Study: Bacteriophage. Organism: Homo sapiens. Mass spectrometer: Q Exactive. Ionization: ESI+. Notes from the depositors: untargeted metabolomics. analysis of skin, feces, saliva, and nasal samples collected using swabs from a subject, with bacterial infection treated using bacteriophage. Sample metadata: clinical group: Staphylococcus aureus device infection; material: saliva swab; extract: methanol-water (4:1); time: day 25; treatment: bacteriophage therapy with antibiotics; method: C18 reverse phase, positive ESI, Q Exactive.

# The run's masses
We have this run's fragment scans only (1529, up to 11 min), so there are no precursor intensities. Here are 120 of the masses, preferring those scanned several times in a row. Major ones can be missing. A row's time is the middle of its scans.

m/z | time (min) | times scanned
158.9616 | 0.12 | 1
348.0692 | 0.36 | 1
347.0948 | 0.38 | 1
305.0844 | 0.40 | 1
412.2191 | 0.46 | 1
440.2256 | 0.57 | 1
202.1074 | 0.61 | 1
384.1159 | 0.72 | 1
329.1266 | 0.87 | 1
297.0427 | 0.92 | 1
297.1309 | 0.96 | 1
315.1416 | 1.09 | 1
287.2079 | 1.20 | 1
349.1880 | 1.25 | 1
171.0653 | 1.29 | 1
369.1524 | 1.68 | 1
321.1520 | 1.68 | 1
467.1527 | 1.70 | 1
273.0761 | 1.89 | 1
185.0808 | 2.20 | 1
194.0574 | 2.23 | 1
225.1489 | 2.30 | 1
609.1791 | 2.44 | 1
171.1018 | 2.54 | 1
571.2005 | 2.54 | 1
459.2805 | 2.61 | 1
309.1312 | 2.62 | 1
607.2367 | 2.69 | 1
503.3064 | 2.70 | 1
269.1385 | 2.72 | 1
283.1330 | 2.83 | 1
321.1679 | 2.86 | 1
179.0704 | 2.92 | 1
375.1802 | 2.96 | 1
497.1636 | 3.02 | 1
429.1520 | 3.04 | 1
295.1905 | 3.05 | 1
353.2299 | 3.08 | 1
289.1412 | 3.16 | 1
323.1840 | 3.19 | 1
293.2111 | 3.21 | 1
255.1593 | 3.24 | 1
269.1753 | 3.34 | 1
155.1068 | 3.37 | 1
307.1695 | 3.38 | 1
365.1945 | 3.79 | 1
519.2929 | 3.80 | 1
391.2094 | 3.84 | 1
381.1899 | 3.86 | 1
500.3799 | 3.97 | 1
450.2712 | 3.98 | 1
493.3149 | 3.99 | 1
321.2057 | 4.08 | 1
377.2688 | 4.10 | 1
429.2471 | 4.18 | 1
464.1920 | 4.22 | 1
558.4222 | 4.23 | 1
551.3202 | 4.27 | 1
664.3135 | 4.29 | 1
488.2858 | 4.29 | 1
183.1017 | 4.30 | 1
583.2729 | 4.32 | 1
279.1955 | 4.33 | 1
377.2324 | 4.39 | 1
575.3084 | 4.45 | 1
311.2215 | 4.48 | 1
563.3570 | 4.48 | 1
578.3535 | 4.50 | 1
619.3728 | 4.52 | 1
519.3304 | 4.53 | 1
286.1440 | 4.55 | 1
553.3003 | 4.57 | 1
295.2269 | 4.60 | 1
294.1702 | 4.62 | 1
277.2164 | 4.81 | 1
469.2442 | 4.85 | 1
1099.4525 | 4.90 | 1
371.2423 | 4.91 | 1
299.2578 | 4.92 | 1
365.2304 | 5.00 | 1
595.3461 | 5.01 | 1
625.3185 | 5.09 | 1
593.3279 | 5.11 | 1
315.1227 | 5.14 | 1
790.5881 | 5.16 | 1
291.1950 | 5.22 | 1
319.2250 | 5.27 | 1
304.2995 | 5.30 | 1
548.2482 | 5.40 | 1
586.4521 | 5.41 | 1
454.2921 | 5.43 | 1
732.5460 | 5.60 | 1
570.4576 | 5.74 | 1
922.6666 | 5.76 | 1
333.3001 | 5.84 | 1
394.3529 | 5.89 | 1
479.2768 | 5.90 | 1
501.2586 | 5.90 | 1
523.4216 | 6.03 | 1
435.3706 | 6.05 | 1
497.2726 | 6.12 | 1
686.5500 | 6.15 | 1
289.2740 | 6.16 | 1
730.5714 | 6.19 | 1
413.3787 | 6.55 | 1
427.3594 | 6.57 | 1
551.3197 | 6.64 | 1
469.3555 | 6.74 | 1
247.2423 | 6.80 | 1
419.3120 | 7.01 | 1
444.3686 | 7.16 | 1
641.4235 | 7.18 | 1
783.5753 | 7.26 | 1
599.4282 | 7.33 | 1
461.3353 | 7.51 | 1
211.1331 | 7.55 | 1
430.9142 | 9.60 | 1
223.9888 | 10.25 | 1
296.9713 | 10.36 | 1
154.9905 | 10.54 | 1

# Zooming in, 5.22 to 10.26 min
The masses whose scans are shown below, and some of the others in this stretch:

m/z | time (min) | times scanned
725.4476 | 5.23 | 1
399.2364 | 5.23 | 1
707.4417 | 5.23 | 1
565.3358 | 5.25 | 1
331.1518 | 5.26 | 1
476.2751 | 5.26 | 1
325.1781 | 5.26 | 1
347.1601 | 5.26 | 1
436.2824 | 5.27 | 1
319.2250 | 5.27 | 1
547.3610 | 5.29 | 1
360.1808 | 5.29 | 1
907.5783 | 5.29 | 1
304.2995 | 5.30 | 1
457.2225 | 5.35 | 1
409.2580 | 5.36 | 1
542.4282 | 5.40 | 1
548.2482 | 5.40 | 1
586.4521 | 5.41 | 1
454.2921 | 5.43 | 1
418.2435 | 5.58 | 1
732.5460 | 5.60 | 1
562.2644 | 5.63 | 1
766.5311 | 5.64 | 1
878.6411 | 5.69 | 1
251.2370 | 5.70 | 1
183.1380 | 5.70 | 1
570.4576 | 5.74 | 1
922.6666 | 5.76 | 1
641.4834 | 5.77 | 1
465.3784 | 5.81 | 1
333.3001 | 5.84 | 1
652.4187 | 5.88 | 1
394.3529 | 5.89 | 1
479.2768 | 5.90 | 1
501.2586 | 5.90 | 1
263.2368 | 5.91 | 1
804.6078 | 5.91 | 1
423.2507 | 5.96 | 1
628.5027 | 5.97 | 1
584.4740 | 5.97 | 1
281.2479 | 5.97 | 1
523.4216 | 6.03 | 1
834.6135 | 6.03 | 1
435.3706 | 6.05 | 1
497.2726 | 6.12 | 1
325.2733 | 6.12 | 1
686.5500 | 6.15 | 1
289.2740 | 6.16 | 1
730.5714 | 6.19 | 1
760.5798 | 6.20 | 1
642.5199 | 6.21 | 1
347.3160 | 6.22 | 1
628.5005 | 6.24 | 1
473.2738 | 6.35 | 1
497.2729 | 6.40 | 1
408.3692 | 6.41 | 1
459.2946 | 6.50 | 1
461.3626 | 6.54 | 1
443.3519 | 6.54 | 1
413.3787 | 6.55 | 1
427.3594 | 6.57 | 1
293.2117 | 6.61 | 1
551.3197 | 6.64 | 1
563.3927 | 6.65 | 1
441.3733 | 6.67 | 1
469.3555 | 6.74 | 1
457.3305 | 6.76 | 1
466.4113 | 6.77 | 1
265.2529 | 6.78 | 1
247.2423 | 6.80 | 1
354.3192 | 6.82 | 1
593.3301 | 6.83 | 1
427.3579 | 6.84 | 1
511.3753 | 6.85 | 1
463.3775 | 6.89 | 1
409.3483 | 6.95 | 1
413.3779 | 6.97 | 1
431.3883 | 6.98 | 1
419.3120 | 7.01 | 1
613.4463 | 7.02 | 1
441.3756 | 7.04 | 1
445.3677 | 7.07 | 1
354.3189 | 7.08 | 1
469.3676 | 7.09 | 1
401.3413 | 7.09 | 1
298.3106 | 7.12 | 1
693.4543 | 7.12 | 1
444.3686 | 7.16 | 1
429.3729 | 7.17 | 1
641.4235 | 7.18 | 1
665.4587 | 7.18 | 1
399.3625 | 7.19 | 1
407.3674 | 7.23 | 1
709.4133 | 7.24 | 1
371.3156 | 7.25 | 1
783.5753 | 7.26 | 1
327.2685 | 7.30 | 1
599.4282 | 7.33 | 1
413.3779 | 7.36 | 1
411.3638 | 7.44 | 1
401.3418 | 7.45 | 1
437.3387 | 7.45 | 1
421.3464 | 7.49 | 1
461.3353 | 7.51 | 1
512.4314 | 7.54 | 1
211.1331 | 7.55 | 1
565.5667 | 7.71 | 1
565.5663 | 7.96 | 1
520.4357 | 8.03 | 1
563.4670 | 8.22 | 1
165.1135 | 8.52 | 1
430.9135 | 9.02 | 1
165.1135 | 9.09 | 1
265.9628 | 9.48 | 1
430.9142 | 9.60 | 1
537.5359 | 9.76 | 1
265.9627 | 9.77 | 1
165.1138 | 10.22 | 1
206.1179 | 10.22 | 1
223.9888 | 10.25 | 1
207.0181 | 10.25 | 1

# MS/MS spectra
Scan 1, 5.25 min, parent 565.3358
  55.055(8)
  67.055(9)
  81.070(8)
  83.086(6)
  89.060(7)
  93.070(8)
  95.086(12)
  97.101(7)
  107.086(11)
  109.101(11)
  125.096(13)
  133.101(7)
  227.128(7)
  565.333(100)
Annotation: Candidate ion formulas, none certain: C31H49O9+, score 0.12. By mass alone: 133.101 C10H13+, 125.096 C8H13O+, 109.101 C8H13+, 107.086 C8H11+, 97.101 C7H13+, 95.086 C7H11+, 93.070 C7H9+, 89.060 C4H9O2+, 83.086 C6H11+, 81.070 C6H9+, 67.055 C5H7+, 55.055 C4H7+. Possible markers: 89.060 (polyethylene glycol unit).

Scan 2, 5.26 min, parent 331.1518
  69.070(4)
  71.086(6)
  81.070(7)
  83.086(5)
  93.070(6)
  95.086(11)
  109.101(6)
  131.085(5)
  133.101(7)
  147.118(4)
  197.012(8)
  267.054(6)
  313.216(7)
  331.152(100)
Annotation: Best ion formula, uncertain: C17H24NaO5+. (p = 0.83).
Peaks: 69.070: C5H9+ | 71.086: C5H11+ | 81.070: C6H9+ | 83.086: C6H11+ | 93.070: C7H9+ | 95.086: C7H11+ | 109.101: C8H13+ | 131.085: C10H11+ | 133.101: C10H13+ | 147.118: C11H15+ | 331.152: C17H24NaO5+ precursor

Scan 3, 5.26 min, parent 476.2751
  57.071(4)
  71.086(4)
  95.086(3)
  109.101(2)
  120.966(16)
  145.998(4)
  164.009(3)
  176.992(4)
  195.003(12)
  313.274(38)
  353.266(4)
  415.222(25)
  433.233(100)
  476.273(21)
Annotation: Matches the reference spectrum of LPE 16:0: C21H44NO7P, ion [M+Na]+. (lysophosphatidylethanolamine).
Peaks: 57.071: C4H9+ | 71.086: C5H11+ | 95.086: C7H11+ | 109.101: C8H13+ | 145.998: C2H6NNaO3P+ | 164.009: C2H8NNaO4P+ | 176.992: C3H7NaO5P+ | 195.003: C3H9NaO6P+ | 313.274: C19H37O3+ | 353.266: C19H38NaO4+ | 415.222: C19H37NaO6P+ (loss of C2H7NO) | 433.233: C19H39NaO7P+ (loss of C2H5N) | 476.273: C21H44NNaO7P+ precursor

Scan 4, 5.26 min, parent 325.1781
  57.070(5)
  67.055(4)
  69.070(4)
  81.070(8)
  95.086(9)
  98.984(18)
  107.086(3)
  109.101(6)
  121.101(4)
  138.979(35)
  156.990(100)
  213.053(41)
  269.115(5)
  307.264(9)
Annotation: Ion C14H30O6P+, likely [M+H]+ of C14H29O6P; structure open. (p = 0.87).
Peaks: 57.070: C4H9+ | 67.055: C5H7+ | 81.070: C6H9+ | 95.086: C7H11+ | 98.984: H4O4P+ | 109.101: C8H13+ | 138.979: C2H4O5P+ | 156.990: C2H6O6P+ | 213.053: C6H14O6P+ | 269.115: C10H22O6P+ (loss of C4H8)

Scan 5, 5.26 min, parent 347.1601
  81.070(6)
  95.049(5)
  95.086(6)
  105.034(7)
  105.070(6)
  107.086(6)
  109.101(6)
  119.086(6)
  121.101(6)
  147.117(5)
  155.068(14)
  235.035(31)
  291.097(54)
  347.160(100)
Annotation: Comes out with scan 4, and together they fit one molecule, C14H29O6P, as [M+H]+ there and [M+Na]+ here. So this ion is probably C14H29NaO6P+.
Peaks: 81.070: C6H9+ | 95.049: C6H7O+ | 95.086: C7H11+ | 105.034: C7H5O+ | 105.070: C8H9+ | 107.086: C8H11+ | 109.101: C8H13+ | 119.086: C9H11+ | 121.101: C9H13+ | 147.117: C11H15+ | 155.068: C6H12NaO3+ | 235.035: C6H13NaO6P+ | 291.097: C10H21NaO6P+ (loss of C4H8) | 347.160: C14H29NaO6P+ precursor

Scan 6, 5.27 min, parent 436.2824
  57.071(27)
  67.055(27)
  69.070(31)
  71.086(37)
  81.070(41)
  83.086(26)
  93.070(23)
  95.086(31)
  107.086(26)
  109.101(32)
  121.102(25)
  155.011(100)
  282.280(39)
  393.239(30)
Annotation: Best ion formula, uncertain: C21H43NO6P+. This scan alone may not settle the call. (p = 0.71).
Peaks: 57.071: C4H9+ | 67.055: C5H7+ | 69.070: C5H9+ | 71.086: C5H11+ | 81.070: C6H9+ | 83.086: C6H11+ | 93.070: C7H9+ | 95.086: C7H11+ | 107.086: C8H11+ | 109.101: C8H13+ | 121.102: C9H13+ | 155.011: C3H8O5P+ | 282.280: C18H36NO+

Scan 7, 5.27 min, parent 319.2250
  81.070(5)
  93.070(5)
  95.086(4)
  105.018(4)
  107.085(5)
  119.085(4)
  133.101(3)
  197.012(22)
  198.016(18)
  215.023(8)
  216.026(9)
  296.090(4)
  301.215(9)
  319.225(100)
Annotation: The ion is C18H32NaO3+. Another ion of the same compound would help confirm this.

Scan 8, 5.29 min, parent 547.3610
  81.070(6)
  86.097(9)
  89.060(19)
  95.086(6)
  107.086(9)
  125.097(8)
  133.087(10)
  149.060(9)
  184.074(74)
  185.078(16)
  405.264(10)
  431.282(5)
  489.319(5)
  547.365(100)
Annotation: By mass alone: 133.087 C6H13O3+, 125.097 C8H13O+, 107.086 C8H11+, 95.086 C7H11+, 89.060 C4H9O2+, 86.097 C5H12N+, 81.070 C6H9+. Possible markers: 89.060 (polyethylene glycol unit).

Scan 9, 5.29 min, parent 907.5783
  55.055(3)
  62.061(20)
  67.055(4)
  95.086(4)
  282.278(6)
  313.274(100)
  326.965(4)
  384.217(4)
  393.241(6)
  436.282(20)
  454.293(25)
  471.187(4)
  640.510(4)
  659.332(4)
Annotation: Elutes with scan 3, and the two masses fit one molecule, C21H44NO7P, as [M+Na]+ there and [2M+H]+ here. That would make the ion C42H89N2O14P2+.
Peaks: 62.061: C2H8NO+ | 313.274: C19H37O3+ | 393.241: C19H38O6P+ | 436.282: C21H43NO6P+ | 454.293: C21H45NO7P+

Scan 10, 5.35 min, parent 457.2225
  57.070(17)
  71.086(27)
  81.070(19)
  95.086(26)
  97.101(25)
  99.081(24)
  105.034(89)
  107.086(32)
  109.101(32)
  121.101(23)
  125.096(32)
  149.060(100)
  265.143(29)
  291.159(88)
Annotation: Best ion formula, uncertain: C26H33O7+. Another ion of the same compound would help confirm this. (p = 0.59).
Peaks: 57.070: C4H9+ | 71.086: C5H11+ | 81.070: C6H9+ | 95.086: C7H11+ | 97.101: C7H13+ | 99.081: C6H11O+ | 105.034: C7H5O+ | 107.086: C8H11+ | 109.101: C8H13+ | 121.101: C9H13+ | 125.096: C8H13O+ | 149.060: C9H9O2+ | 265.143: C15H21O4+ | 291.159: C17H23O4+

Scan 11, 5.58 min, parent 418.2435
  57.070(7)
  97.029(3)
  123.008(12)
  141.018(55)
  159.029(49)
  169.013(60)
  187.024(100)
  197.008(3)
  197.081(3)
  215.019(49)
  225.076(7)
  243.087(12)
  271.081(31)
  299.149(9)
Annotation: Ion C20H36NO8+, likely [M+NH4]+ of C20H32O8; structure open. (p = 0.98).
Peaks: 57.070: C4H9+ | 141.018: C6H5O4+ | 159.029: C6H7O5+ | 169.013: C7H5O5+ | 187.024: C7H7O6+ | 215.019: C8H7O7+ | 225.076: C11H13O5+ | 243.087: C11H15O6+ | 299.149: C15H23O6+

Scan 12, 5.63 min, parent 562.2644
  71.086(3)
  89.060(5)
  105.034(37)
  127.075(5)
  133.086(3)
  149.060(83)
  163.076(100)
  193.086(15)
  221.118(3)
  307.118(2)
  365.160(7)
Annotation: Ion C29H40NO10+, likely [M+NH4]+ of C29H36O10; structure open. (p = 0.90).
Peaks: 89.060: C4H9O2+ | 105.034: C7H5O+ | 127.075: C7H11O2+ | 149.060: C9H9O2+ | 163.076: C10H11O2+ | 193.086: C11H13O3+ | 365.160: C19H25O7+

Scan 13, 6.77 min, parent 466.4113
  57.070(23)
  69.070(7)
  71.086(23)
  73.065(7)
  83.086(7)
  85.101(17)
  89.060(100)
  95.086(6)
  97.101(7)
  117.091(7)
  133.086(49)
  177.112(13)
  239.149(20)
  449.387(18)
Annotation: Ion C25H56NO6+, likely [M+NH4]+ of C25H52O6; structure open. (p = 0.92). Likely class: Organooxygen compounds.
Peaks: 57.070: C4H9+ | 69.070: C5H9+ | 71.086: C5H11+ | 73.065: C4H9O+ | 83.086: C6H11+ | 85.101: C6H13+ | 95.086: C7H11+ | 97.101: C7H13+ | 117.091: C6H13O2+ | 239.149: C10H23O6+

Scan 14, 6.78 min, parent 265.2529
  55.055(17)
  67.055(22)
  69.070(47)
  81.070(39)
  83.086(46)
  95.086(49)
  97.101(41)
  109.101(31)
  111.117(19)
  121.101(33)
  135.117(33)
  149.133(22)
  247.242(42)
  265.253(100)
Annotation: The ion is C18H33O+. (p = 1.00). Likely class: Fatty Acyls.
Peaks: 55.055: C4H7+ | 67.055: C5H7+ | 69.070: C5H9+ | 81.070: C6H9+ | 83.086: C6H11+ | 95.086: C7H11+ | 97.101: C7H13+ | 109.101: C8H13+ | 111.117: C8H15+ | 121.101: C9H13+ | 135.117: C10H15+ | 149.133: C11H17+ | 247.242: C18H31+ (loss of H2O) | 265.253: C18H33O+ precursor

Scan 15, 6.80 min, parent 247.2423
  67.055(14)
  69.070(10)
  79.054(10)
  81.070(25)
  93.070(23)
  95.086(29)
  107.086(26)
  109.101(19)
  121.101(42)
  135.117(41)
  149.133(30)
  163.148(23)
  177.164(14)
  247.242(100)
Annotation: The ion is C18H31+. (p = 1.00).
Peaks: 67.055: C5H7+ | 69.070: C5H9+ | 79.054: C6H7+ | 81.070: C6H9+ | 93.070: C7H9+ | 95.086: C7H11+ | 107.086: C8H11+ | 109.101: C8H13+ | 121.101: C9H13+ | 135.117: C10H15+ | 149.133: C11H17+ (loss of C7H14) | 163.148: C12H19+ (loss of C6H12) | 177.164: C13H21+ (loss of C5H10) | 247.242: C18H31+ precursor

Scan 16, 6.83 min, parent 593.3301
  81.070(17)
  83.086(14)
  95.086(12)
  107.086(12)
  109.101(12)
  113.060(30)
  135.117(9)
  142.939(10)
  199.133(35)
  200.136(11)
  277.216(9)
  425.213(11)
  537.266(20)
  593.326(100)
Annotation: By mass alone: 135.117 C10H15+, 113.060 C6H9O2+, 109.101 C8H13+, 107.086 C8H11+, 95.086 C7H11+, 83.086 C6H11+, 81.070 C6H9+.

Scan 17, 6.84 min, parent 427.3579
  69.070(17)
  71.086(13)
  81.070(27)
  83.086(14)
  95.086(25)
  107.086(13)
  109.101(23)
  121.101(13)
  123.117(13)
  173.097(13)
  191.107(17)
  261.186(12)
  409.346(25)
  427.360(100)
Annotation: The ion is C29H47O2+. (p = 0.98). Likely class: Steroids and steroid derivatives.
Peaks: 69.070: C5H9+ | 71.086: C5H11+ | 81.070: C6H9+ | 83.086: C6H11+ | 95.086: C7H11+ | 107.086: C8H11+ | 109.101: C8H13+ | 121.101: C9H13+ | 123.117: C9H15+ | 173.097: C12H13O+ | 191.107: C12H15O2+ | 261.186: C17H25O2+ | 409.346: C29H45O+ (loss of H2O) | 427.360: C29H47O2+ precursor

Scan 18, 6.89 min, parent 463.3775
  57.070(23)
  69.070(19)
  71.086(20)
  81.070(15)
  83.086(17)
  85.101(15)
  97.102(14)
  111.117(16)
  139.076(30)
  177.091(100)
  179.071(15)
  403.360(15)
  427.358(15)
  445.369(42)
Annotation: The ion is C29H51O4+. (p = 0.99).
Peaks: 57.070: C4H9+ | 69.070: C5H9+ | 71.086: C5H11+ | 81.070: C6H9+ | 83.086: C6H11+ | 85.101: C6H13+ | 97.102: C7H13+ | 111.117: C8H15+ | 139.076: C8H11O2+ | 177.091: C11H13O2+ | 179.071: C10H11O3+ | 427.358: C29H47O2+ (loss of 2 H2O) | 445.369: C29H49O3+ (loss of H2O)

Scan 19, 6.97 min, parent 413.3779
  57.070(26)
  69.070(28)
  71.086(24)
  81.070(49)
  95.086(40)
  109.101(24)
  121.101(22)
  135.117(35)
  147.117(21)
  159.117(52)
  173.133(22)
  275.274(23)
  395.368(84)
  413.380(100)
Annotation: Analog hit: 7alpha-Hydroxycholesterol | CC(C)CCCC(C)C1CCC2C3C(O)C=C4CC(O)CCC4(C)C3CCC12C | [M+H-H2O]+ | delta +28.0313 | +C2H4. Ion formula C29H49O+.
Peaks: 57.070: C4H9+ | 69.070: C5H9+ | 71.086: C5H11+ | 81.070: C6H9+ | 95.086: C7H11+ | 109.101: C8H13+ | 121.101: C9H13+ | 135.117: C10H15+ | 147.117: C11H15+ | 159.117: C12H15+ | 173.133: C13H17+ | 395.368: C29H47+ (loss of H2O) | 413.380: C29H49O+ precursor

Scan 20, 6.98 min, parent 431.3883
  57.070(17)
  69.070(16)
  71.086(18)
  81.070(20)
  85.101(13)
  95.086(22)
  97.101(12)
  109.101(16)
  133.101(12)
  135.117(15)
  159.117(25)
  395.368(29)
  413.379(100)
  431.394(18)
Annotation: Ion C29H51O2+, likely [M+H]+ of C29H50O2; structure open. (p = 0.95).
Peaks: 57.070: C4H9+ | 69.070: C5H9+ | 71.086: C5H11+ | 81.070: C6H9+ | 85.101: C6H13+ | 95.086: C7H11+ | 97.101: C7H13+ | 109.101: C8H13+ | 133.101: C10H13+ | 135.117: C10H15+ | 159.117: C12H15+ | 395.368: C29H47+ (loss of 2 H2O) | 413.379: C29H49O+ (loss of H2O) | 431.394: C29H51O2+ precursor
Ranked candidates for C29H50O2 [M+H]+: Stigmast-4-ene-3,6-diol, CCC(CCC(C)C1CCC2C3CC(O)C4=CC(O)CCC4(C)C3CCC12C)C(C)C 19% | CCC(CCC(C)C1CCC2C3CC4OC45CC(O)CCC5(C)C3CCC12C)C(C)C 4% | 24-Ethylcholest-14-ene-3,16-diol, CCC(CCC(C)C1C(O)C=C2C3CCC4CC(O)CCC4(C)C3CCC21C)C(C)C 4% | other 73%

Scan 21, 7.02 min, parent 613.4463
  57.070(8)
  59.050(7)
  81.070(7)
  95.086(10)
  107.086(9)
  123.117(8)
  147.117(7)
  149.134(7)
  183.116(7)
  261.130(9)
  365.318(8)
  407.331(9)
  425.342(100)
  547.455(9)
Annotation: Best ion formula, uncertain: C38H61O6+. (p = 0.79).
Peaks: 57.070: C4H9+ | 59.050: C3H7O+ | 81.070: C6H9+ | 95.086: C7H11+ | 107.086: C8H11+ | 123.117: C9H15+ | 147.117: C11H15+ | 183.116: C14H15+ | 407.331: C29H43O+ | 425.342: C29H45O2+

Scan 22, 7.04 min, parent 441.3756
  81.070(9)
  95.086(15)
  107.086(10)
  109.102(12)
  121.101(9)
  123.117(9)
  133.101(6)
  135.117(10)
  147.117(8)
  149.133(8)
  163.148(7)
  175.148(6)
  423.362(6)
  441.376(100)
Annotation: Candidate ion formulas, none certain: C27H53O2S+, score 0.08. By mass alone: 163.148 C12H19+, 149.133 C11H17+, 147.117 C11H15+, 135.117 C10H15+, 133.101 C10H13+, 123.117 C9H15+, 121.101 C9H13+, 109.102 C8H13+, 107.086 C8H11+, 95.086 C7H11+, 81.070 C6H9+.

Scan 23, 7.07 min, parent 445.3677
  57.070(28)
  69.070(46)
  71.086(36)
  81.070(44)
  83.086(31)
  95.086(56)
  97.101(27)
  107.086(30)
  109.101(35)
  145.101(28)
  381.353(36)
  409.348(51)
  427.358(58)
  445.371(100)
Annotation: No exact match. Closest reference: cholestan-6-oxo-3,5-diol (LMST01010126), CC(C)CCCC(C)C1CCC2C3CC(=O)C4(O)CC(O)CCC4(C)C3CCC12C ([M+H-H2O]+ 401.3414), shifted by +44.0262 (+C2H4O). Ion formula C29H49O3+. The link is tentative.
Peaks: 57.070: C4H9+ | 69.070: C5H9+ | 71.086: C5H11+ | 81.070: C6H9+ | 83.086: C6H11+ | 95.086: C7H11+ | 97.101: C7H13+ | 107.086: C8H11+ | 109.101: C8H13+ | 145.101: C11H13+ | 409.348: C29H45O+ (loss of 2 H2O) | 427.358: C29H47O2+ (loss of H2O) | 445.371: C29H49O3+ precursor

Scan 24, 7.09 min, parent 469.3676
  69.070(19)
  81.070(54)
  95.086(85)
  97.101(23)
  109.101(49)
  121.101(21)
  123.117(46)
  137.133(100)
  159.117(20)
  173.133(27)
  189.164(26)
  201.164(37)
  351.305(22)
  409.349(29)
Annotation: The ion is C31H49O3+. (p = 1.00).
Peaks: 69.070: C5H9+ | 81.070: C6H9+ | 95.086: C7H11+ | 97.101: C7H13+ | 109.101: C8H13+ | 121.101: C9H13+ | 123.117: C9H15+ | 137.133: C10H17+ | 159.117: C12H15+ | 173.133: C13H17+ | 189.164: C14H21+ | 201.164: C15H21+ | 351.305: C26H39+

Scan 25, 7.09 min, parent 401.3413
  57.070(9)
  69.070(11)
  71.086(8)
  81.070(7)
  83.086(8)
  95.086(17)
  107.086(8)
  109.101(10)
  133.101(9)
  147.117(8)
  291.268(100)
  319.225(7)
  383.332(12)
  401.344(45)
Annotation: The ion is C27H45O2+. (p = 1.00).
Peaks: 57.070: C4H9+ | 69.070: C5H9+ | 71.086: C5H11+ | 81.070: C6H9+ | 83.086: C6H11+ | 95.086: C7H11+ | 107.086: C8H11+ | 109.101: C8H13+ | 133.101: C10H13+ | 147.117: C11H15+ | 291.268: C20H35O+ | 383.332: C27H43O+ (loss of H2O) | 401.344: C27H45O2+ precursor

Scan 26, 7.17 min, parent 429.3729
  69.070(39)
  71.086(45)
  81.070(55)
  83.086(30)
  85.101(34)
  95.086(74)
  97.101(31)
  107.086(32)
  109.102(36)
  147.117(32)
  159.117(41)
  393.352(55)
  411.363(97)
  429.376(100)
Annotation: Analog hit: cholestan-6-oxo-3,5-diol (LMST01010126) | CC(C)CCCC(C)C1CCC2C3CC(=O)C4(O)CC(O)CCC4(C)C3CCC12C | [M+H-H2O]+ | delta +28.0313 | +C2H4. Ion formula C29H49O2+.
Peaks: 69.070: C5H9+ | 71.086: C5H11+ | 81.070: C6H9+ | 83.086: C6H11+ | 85.101: C6H13+ | 95.086: C7H11+ | 97.101: C7H13+ | 107.086: C8H11+ | 109.102: C8H13+ | 147.117: C11H15+ | 159.117: C12H15+ | 393.352: C29H45+ (loss of 2 H2O) | 411.363: C29H47O+ (loss of H2O) | 429.376: C29H49O2+ precursor

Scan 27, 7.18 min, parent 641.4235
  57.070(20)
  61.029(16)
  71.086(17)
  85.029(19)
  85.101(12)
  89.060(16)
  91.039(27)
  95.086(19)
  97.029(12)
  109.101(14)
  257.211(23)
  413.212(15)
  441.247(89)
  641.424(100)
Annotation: Candidate ion formulas, none certain: C30H61N2O12+, score 0.09. By mass alone: 109.101 C8H13+, 97.029 C5H5O2+, 95.086 C7H11+, 91.039 C3H7O3+, 89.060 C4H9O2+, 85.101 C6H13+, 85.029 C4H5O2+, 71.086 C5H11+, 61.029 C2H5O2+, 57.070 C4H9+. Possible markers: 89.060 (polyethylene glycol unit).

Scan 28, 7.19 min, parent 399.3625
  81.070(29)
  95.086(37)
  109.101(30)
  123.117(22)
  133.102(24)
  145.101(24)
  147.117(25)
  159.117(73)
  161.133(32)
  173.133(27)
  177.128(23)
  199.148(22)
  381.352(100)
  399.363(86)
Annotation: The ion is C28H47O+. (p = 1.00). Likely class: Steroids and steroid derivatives.
Peaks: 81.070: C6H9+ | 95.086: C7H11+ | 109.101: C8H13+ | 123.117: C9H15+ | 133.102: C10H13+ | 145.101: C11H13+ | 147.117: C11H15+ | 159.117: C12H15+ | 161.133: C12H17+ | 173.133: C13H17+ | 177.128: C12H17O+ | 199.148: C15H19+ | 381.352: C28H45+ (loss of H2O) | 399.363: C28H47O+ precursor
Ranked candidates: ergosta-5,7-dien-3betabeta-ol, CC(C)C(C)CCC(C)C1CCC2C3=CC=C4CC(O)CCC4(C)C3CCC21C as [M+H]+ 9% | CC(C)C(C)CCC(C)C1CCC2C3C(O)C(O)C4CC(O)CCC4(C)C3CCC12C as [M+H-2H2O]+ (in silico) 3% | other 88%

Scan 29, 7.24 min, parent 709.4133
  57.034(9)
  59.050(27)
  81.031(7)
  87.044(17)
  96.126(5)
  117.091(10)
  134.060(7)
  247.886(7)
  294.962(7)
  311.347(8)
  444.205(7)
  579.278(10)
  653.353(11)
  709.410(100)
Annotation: By mass alone: 117.091 C6H13O2+, 87.044 C4H7O2+, 59.050 C3H7O+, 57.034 C3H5O+.

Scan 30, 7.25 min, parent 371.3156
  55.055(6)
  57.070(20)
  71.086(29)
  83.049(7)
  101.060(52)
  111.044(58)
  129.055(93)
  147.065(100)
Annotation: Neutral formula C22H42O4 ([M+H]+); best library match Di(2-ethylhexyl) adipate, SMILES CCCCC(CC)COC(=O)CCCCC(=O)OCC(CC)CCCC.
Peaks: 55.055: C4H7+ | 57.070: C4H9+ from *CCCC | 71.086: C5H11+ | 83.049: C5H7O+ | 101.060: C5H9O2+ | 111.044: C6H7O2+ | 129.055: C6H9O3+ | 147.065: C6H11O4+

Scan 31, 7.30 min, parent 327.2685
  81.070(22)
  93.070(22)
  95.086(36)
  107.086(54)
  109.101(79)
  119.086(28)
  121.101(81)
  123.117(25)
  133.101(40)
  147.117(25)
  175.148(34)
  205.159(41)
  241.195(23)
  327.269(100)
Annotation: The ion is C23H35O+. (p = 0.99).
Peaks: 81.070: C6H9+ | 93.070: C7H9+ | 95.086: C7H11+ | 107.086: C8H11+ | 109.101: C8H13+ | 119.086: C9H11+ | 121.101: C9H13+ | 123.117: C9H15+ | 133.101: C10H13+ | 147.117: C11H15+ | 175.148: C13H19+ | 205.159: C14H21O+ | 241.195: C18H25+ (loss of C5H10O) | 327.269: C23H35O+ precursor

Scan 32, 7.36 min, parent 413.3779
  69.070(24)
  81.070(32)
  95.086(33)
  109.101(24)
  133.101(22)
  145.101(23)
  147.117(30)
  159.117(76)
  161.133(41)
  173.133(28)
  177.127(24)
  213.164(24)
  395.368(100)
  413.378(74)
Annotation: Level 3: related to the [M+H-H2O]+ ion of 7alpha-Hydroxycholesterol, CC(C)CCCC(C)C1CCC2C3C(O)C=C4CC(O)CCC4(C)C3CCC12C, with +C2H4 (+28.0313 Da). Ion formula C29H49O+.
Peaks: 69.070: C5H9+ | 81.070: C6H9+ | 95.086: C7H11+ | 109.101: C8H13+ | 133.101: C10H13+ | 145.101: C11H13+ | 147.117: C11H15+ | 159.117: C12H15+ | 161.133: C12H17+ | 173.133: C13H17+ | 177.127: C12H17O+ | 213.164: C16H21+ | 395.368: C29H47+ (loss of H2O) | 413.378: C29H49O+ precursor

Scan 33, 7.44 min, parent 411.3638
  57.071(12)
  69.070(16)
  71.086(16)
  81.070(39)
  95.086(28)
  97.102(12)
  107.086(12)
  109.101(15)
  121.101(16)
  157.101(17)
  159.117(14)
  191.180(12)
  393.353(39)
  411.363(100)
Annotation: The ion is C29H47O+. (p = 1.00). Likely class: Steroids and steroid derivatives.
Peaks: 57.071: C4H9+ | 69.070: C5H9+ | 71.086: C5H11+ | 81.070: C6H9+ | 95.086: C7H11+ | 97.102: C7H13+ | 107.086: C8H11+ | 109.101: C8H13+ | 121.101: C9H13+ | 157.101: C12H13+ | 159.117: C12H15+ | 191.180: C14H23+ | 393.353: C29H45+ (loss of H2O) | 411.363: C29H47O+ precursor

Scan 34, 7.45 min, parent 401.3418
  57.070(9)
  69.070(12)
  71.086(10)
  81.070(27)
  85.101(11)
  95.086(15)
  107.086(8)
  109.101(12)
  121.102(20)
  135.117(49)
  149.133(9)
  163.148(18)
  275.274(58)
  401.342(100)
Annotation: The ion is C27H45O2+. (p = 1.00).
Peaks: 57.070: C4H9+ | 69.070: C5H9+ | 71.086: C5H11+ | 81.070: C6H9+ | 85.101: C6H13+ | 95.086: C7H11+ | 107.086: C8H11+ | 109.101: C8H13+ | 121.102: C9H13+ | 135.117: C10H15+ | 149.133: C11H17+ | 163.148: C12H19+ | 275.274: C20H35+ | 401.342: C27H45O2+ precursor

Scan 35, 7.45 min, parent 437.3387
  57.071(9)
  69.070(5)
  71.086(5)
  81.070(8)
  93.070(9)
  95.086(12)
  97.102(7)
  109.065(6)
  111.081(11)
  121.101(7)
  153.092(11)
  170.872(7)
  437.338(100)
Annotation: Best ion formula, uncertain: C28H46NaO2+. Another ion of the same compound would help confirm this. (p = 0.72).
Peaks: 57.071: C4H9+ | 69.070: C5H9+ | 71.086: C5H11+ | 81.070: C6H9+ | 93.070: C7H9+ | 95.086: C7H11+ | 97.102: C7H13+ | 109.065: C7H9O+ | 111.081: C7H11O+ | 121.101: C9H13+ | 153.092: C9H13O2+ | 437.338: C28H46NaO2+ precursor

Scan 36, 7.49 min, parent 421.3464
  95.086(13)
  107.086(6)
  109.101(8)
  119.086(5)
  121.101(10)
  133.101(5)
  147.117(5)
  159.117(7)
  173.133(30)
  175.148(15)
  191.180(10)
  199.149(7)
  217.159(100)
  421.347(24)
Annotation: The ion is C30H45O+. (p = 0.98).
Peaks: 95.086: C7H11+ | 107.086: C8H11+ | 109.101: C8H13+ | 119.086: C9H11+ | 121.101: C9H13+ | 133.101: C10H13+ | 147.117: C11H15+ | 159.117: C12H15+ | 173.133: C13H17+ | 175.148: C13H19+ | 191.180: C14H23+ | 199.149: C15H19+ | 217.159: C15H21O+ | 421.347: C30H45O+ precursor

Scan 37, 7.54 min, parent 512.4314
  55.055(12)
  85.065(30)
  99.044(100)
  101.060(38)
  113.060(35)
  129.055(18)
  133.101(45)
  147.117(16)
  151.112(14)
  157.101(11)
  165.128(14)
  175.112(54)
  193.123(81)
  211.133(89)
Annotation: Best ion formula, uncertain: C30H58NO5+. (p = 0.78).
Peaks: 55.055: C4H7+ | 85.065: C5H9O+ | 99.044: C5H7O2+ | 101.060: C5H9O2+ | 113.060: C6H9O2+ | 129.055: C6H9O3+ | 133.101: C10H13+ | 147.117: C11H15+ | 151.112: C10H15O+ | 157.101: C12H13+ | 165.128: C11H17O+ | 175.112: C12H15O+ | 193.123: C12H17O2+ | 211.133: C12H19O3+

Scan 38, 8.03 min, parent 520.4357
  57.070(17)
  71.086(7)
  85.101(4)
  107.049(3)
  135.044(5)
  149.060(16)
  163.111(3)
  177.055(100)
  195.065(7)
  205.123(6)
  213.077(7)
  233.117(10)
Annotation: Ion C32H58NO4+, likely [M+NH4]+ of C32H54O4; structure open. (p = 0.97).
Peaks: 57.070: C4H9+ | 71.086: C5H11+ | 85.101: C6H13+ | 135.044: C8H7O2+ | 149.060: C9H9O2+ | 177.055: C10H9O3+ | 195.065: C10H11O4+ | 205.123: C13H17O2+ | 233.117: C14H17O3+

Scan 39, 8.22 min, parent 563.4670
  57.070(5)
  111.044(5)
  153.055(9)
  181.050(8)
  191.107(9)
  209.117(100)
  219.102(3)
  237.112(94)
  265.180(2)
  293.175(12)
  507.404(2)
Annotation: The ion is C35H63O5+. (p = 0.98).
Peaks: 57.070: C4H9+ | 111.044: C6H7O2+ | 153.055: C8H9O3+ | 181.050: C9H9O4+ | 191.107: C12H15O2+ | 209.117: C12H17O3+ | 237.112: C13H17O4+ | 293.175: C17H25O4+

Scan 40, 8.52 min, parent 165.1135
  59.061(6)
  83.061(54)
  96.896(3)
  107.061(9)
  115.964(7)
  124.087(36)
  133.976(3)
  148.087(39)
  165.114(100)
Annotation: The ion is C8H13N4+. (p = 1.00).
Peaks: 59.061: C2H7N2+ | 83.061: C4H7N2+ (loss of C4H6N2) | 107.061: C6H7N2+ (loss of C2H6N2) | 124.087: C6H10N3+ (loss of C2H3N) | 148.087: C8H10N3+ (loss of NH3) | 165.114: C8H13N4+ precursor

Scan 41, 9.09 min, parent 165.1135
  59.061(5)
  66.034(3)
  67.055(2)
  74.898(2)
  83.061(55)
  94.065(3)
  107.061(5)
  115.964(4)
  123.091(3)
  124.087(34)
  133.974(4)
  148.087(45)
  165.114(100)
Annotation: The ion is C8H13N4+. (p = 1.00).
Peaks: 59.061: C2H7N2+ | 66.034: C4H4N+ (loss of C4H9N3) | 83.061: C4H7N2+ (loss of C4H6N2) | 94.065: C6H8N+ (loss of C2H5N3) | 107.061: C6H7N2+ (loss of C2H6N2) | 123.091: C7H11N2+ (loss of CH2N2) | 124.087: C6H10N3+ (loss of C2H3N) | 148.087: C8H10N3+ (loss of NH3) | 165.114: C8H13N4+ precursor

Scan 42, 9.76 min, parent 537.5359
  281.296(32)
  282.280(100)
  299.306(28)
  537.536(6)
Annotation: Likely N-[2-(hexadecanoylamino)ethyl]hexadecanamide, CCCCCCCCCCCCCCCC(=O)NCCNC(=O)CCCCCCCCCCCCCCC or a close isomer (C34H68N2O2, [M+H]+). (p = 0.73). Likely class: Fatty Acyls.
Peaks: 281.296: C18H37N2+ | 282.280: C18H36NO+ | 299.306: C18H39N2O+ | 537.536: C34H69N2O2+ precursor

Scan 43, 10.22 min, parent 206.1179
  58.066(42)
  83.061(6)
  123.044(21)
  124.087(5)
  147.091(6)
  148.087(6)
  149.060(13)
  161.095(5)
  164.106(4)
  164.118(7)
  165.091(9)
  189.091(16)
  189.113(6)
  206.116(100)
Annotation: The ion is C12H16NO2+. (p = 0.99).
Peaks: 58.066: C3H8N+ | 123.044: C7H7O2+ (loss of C5H9N) | 148.087: C10H12O+• | 149.060: C9H9O2+ (loss of C3H7N) | 165.091: C10H13O2+ (loss of C2H3N) | 189.091: C12H13O2+ (loss of NH3) | 206.116: C12H16NO2+ precursor

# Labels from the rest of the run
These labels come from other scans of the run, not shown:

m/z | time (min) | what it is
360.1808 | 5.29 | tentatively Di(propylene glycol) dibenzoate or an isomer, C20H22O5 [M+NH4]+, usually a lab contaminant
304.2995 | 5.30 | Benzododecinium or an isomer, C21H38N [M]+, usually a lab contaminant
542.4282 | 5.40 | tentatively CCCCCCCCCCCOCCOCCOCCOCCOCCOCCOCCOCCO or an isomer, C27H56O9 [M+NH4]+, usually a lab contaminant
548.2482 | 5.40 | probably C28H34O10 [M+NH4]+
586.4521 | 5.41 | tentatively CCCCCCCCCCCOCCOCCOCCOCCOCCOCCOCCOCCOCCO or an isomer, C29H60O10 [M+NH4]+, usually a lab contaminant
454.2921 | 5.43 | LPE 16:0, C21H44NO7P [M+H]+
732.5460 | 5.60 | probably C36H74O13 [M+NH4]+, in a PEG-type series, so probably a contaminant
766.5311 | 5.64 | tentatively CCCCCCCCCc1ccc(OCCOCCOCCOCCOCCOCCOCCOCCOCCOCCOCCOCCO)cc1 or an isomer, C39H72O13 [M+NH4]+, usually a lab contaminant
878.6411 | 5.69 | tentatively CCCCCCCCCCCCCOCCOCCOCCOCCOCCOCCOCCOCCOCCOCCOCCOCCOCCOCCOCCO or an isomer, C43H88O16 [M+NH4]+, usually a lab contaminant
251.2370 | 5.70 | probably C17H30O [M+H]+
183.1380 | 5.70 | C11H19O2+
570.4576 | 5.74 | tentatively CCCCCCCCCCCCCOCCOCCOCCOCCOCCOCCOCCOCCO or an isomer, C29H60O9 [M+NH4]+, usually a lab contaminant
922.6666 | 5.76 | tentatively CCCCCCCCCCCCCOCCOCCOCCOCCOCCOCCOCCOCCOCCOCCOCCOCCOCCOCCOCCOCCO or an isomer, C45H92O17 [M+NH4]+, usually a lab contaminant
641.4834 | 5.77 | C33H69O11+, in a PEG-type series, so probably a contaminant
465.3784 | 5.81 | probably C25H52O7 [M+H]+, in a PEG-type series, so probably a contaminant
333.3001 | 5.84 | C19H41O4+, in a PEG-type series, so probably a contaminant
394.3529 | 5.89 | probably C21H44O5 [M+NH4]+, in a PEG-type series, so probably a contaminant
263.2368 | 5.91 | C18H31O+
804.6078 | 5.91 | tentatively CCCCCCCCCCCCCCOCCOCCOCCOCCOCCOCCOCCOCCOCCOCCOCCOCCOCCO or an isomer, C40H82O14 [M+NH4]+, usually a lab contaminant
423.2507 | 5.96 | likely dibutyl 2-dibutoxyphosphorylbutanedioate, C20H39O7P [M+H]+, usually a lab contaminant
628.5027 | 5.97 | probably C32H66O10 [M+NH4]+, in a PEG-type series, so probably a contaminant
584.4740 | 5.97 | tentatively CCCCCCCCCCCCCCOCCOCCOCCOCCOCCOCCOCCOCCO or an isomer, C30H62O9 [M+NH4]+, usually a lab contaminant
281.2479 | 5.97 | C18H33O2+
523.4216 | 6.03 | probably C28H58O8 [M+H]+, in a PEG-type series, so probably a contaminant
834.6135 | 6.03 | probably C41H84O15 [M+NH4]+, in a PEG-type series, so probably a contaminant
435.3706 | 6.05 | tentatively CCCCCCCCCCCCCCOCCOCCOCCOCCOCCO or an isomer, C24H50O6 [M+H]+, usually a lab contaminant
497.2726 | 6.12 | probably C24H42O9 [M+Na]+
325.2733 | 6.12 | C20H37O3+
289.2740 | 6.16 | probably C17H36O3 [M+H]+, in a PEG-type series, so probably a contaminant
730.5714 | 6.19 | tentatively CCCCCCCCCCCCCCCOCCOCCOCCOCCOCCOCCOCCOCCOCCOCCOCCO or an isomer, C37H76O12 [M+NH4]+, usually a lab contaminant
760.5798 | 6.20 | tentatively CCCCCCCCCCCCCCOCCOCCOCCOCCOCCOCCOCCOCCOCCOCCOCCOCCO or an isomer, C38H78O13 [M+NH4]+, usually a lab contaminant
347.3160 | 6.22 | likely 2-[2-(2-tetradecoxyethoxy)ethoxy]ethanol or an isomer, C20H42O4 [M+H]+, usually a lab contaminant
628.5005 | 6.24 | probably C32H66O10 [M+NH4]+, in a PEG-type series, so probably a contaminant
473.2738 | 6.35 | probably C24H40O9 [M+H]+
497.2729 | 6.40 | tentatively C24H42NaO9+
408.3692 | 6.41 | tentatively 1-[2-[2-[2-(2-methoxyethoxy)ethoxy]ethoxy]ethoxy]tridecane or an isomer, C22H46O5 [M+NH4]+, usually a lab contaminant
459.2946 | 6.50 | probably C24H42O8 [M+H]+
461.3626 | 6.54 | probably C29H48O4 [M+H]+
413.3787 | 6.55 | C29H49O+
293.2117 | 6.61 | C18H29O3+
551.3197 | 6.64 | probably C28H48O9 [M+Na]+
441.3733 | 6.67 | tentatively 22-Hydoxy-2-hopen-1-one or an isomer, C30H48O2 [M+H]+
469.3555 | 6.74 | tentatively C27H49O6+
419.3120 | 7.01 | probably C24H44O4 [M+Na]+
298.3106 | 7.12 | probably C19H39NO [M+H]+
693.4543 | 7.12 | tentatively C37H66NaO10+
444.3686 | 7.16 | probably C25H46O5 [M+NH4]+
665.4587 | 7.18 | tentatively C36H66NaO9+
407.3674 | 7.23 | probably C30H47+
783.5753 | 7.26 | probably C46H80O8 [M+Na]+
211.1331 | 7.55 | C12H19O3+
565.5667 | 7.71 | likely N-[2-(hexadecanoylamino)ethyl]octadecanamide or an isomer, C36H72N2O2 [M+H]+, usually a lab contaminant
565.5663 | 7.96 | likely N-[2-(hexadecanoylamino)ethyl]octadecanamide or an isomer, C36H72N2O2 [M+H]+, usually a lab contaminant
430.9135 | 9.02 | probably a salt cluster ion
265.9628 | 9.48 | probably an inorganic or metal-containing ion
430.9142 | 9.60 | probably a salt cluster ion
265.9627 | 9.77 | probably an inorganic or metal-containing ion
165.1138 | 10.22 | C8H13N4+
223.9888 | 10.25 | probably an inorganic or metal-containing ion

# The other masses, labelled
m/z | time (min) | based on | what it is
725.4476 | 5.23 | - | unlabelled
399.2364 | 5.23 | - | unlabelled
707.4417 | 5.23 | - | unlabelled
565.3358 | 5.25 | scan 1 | unlabelled
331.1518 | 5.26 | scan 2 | tentatively C17H24NaO5+
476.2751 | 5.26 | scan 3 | putatively LPE 16:0, C21H44NO7P [M+Na]+
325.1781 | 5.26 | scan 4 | probably C14H29O6P [M+H]+
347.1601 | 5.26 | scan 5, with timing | probably [M+Na]+ of the molecule that gives 325.1781 (C14H29O6P)
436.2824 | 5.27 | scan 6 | tentatively C21H43NO6P+
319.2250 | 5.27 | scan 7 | probably C18H32NaO3+
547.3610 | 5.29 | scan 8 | unlabelled
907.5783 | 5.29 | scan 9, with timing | probably [2M+H]+ of the molecule that gives 476.2751 (putatively LPE 16:0)
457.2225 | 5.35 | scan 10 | tentatively C26H33O7+
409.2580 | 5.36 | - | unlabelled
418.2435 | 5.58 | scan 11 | probably C20H32O8 [M+NH4]+
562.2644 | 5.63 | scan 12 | probably C29H36O10 [M+NH4]+
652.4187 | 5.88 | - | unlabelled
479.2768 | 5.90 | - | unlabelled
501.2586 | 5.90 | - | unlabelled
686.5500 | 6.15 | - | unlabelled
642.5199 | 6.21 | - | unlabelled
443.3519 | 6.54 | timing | probably [M+H-H2O]+ of the molecule that gives 461.3626 (C29H48O4)
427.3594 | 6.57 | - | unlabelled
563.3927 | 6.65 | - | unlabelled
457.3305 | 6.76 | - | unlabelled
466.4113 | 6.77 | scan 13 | probably C25H52O6 [M+NH4]+
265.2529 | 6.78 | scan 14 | C18H33O+
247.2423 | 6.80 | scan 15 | C18H31+
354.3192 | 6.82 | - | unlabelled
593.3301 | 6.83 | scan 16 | unlabelled
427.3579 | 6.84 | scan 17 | C29H47O2+
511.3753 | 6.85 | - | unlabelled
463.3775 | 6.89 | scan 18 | C29H51O4+
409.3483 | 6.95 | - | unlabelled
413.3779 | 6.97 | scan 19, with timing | probably [M+H-H2O]+ of the molecule that gives 431.3883 (C29H50O2)
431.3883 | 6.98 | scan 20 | probably C29H50O2 [M+H]+
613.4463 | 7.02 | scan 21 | tentatively C38H61O6+
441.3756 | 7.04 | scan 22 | unlabelled
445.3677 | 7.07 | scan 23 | C29H49O3+
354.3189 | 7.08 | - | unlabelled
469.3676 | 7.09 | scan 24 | C31H49O3+
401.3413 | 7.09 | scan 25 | C27H45O2+
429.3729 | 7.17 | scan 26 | C29H49O2+
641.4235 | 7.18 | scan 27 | unlabelled
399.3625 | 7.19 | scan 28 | C28H47O+
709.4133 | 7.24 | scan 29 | unlabelled
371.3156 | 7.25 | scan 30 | putatively Di(2-ethylhexyl) adipate, C22H42O4 [M+H]+, usually a lab contaminant
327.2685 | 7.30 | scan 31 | C23H35O+
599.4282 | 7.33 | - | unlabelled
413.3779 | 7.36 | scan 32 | C29H49O+
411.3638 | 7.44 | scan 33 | C29H47O+
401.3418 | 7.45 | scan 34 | C27H45O2+
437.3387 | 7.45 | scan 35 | tentatively C28H46NaO2+
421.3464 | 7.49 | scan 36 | C30H45O+
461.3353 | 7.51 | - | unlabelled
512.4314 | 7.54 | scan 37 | tentatively C30H58NO5+
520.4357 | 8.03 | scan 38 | probably C32H54O4 [M+NH4]+
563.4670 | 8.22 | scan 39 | C35H63O5+
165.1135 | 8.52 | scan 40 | C8H13N4+
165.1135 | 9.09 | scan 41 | C8H13N4+
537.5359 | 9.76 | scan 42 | likely N-[2-(hexadecanoylamino)ethyl]hexadecanamide or an isomer, C34H68N2O2 [M+H]+, usually a lab contaminant
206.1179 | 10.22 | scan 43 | C12H16NO2+
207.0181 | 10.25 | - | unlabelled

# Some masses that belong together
- At 5.26 min, 2 masses probably come from one molecule, putatively LPE 16:0 (C21H44NO7P): 476.2751 [M+Na]+ and 907.5783 [2M+H]+.
- At 5.26 min, 2 masses probably come from one molecule, C14H29O6P: 325.1781 [M+H]+ and 347.1601 [M+Na]+.
- At 6.54 min, 2 masses probably come from one molecule, C29H48O4: 461.3626 [M+H]+ and 443.3519 [M+H-H2O]+.
- At 6.98 min, 2 masses probably come from one molecule, C29H50O2: 431.3883 [M+H]+ and 413.3779 [M+H-H2O]+.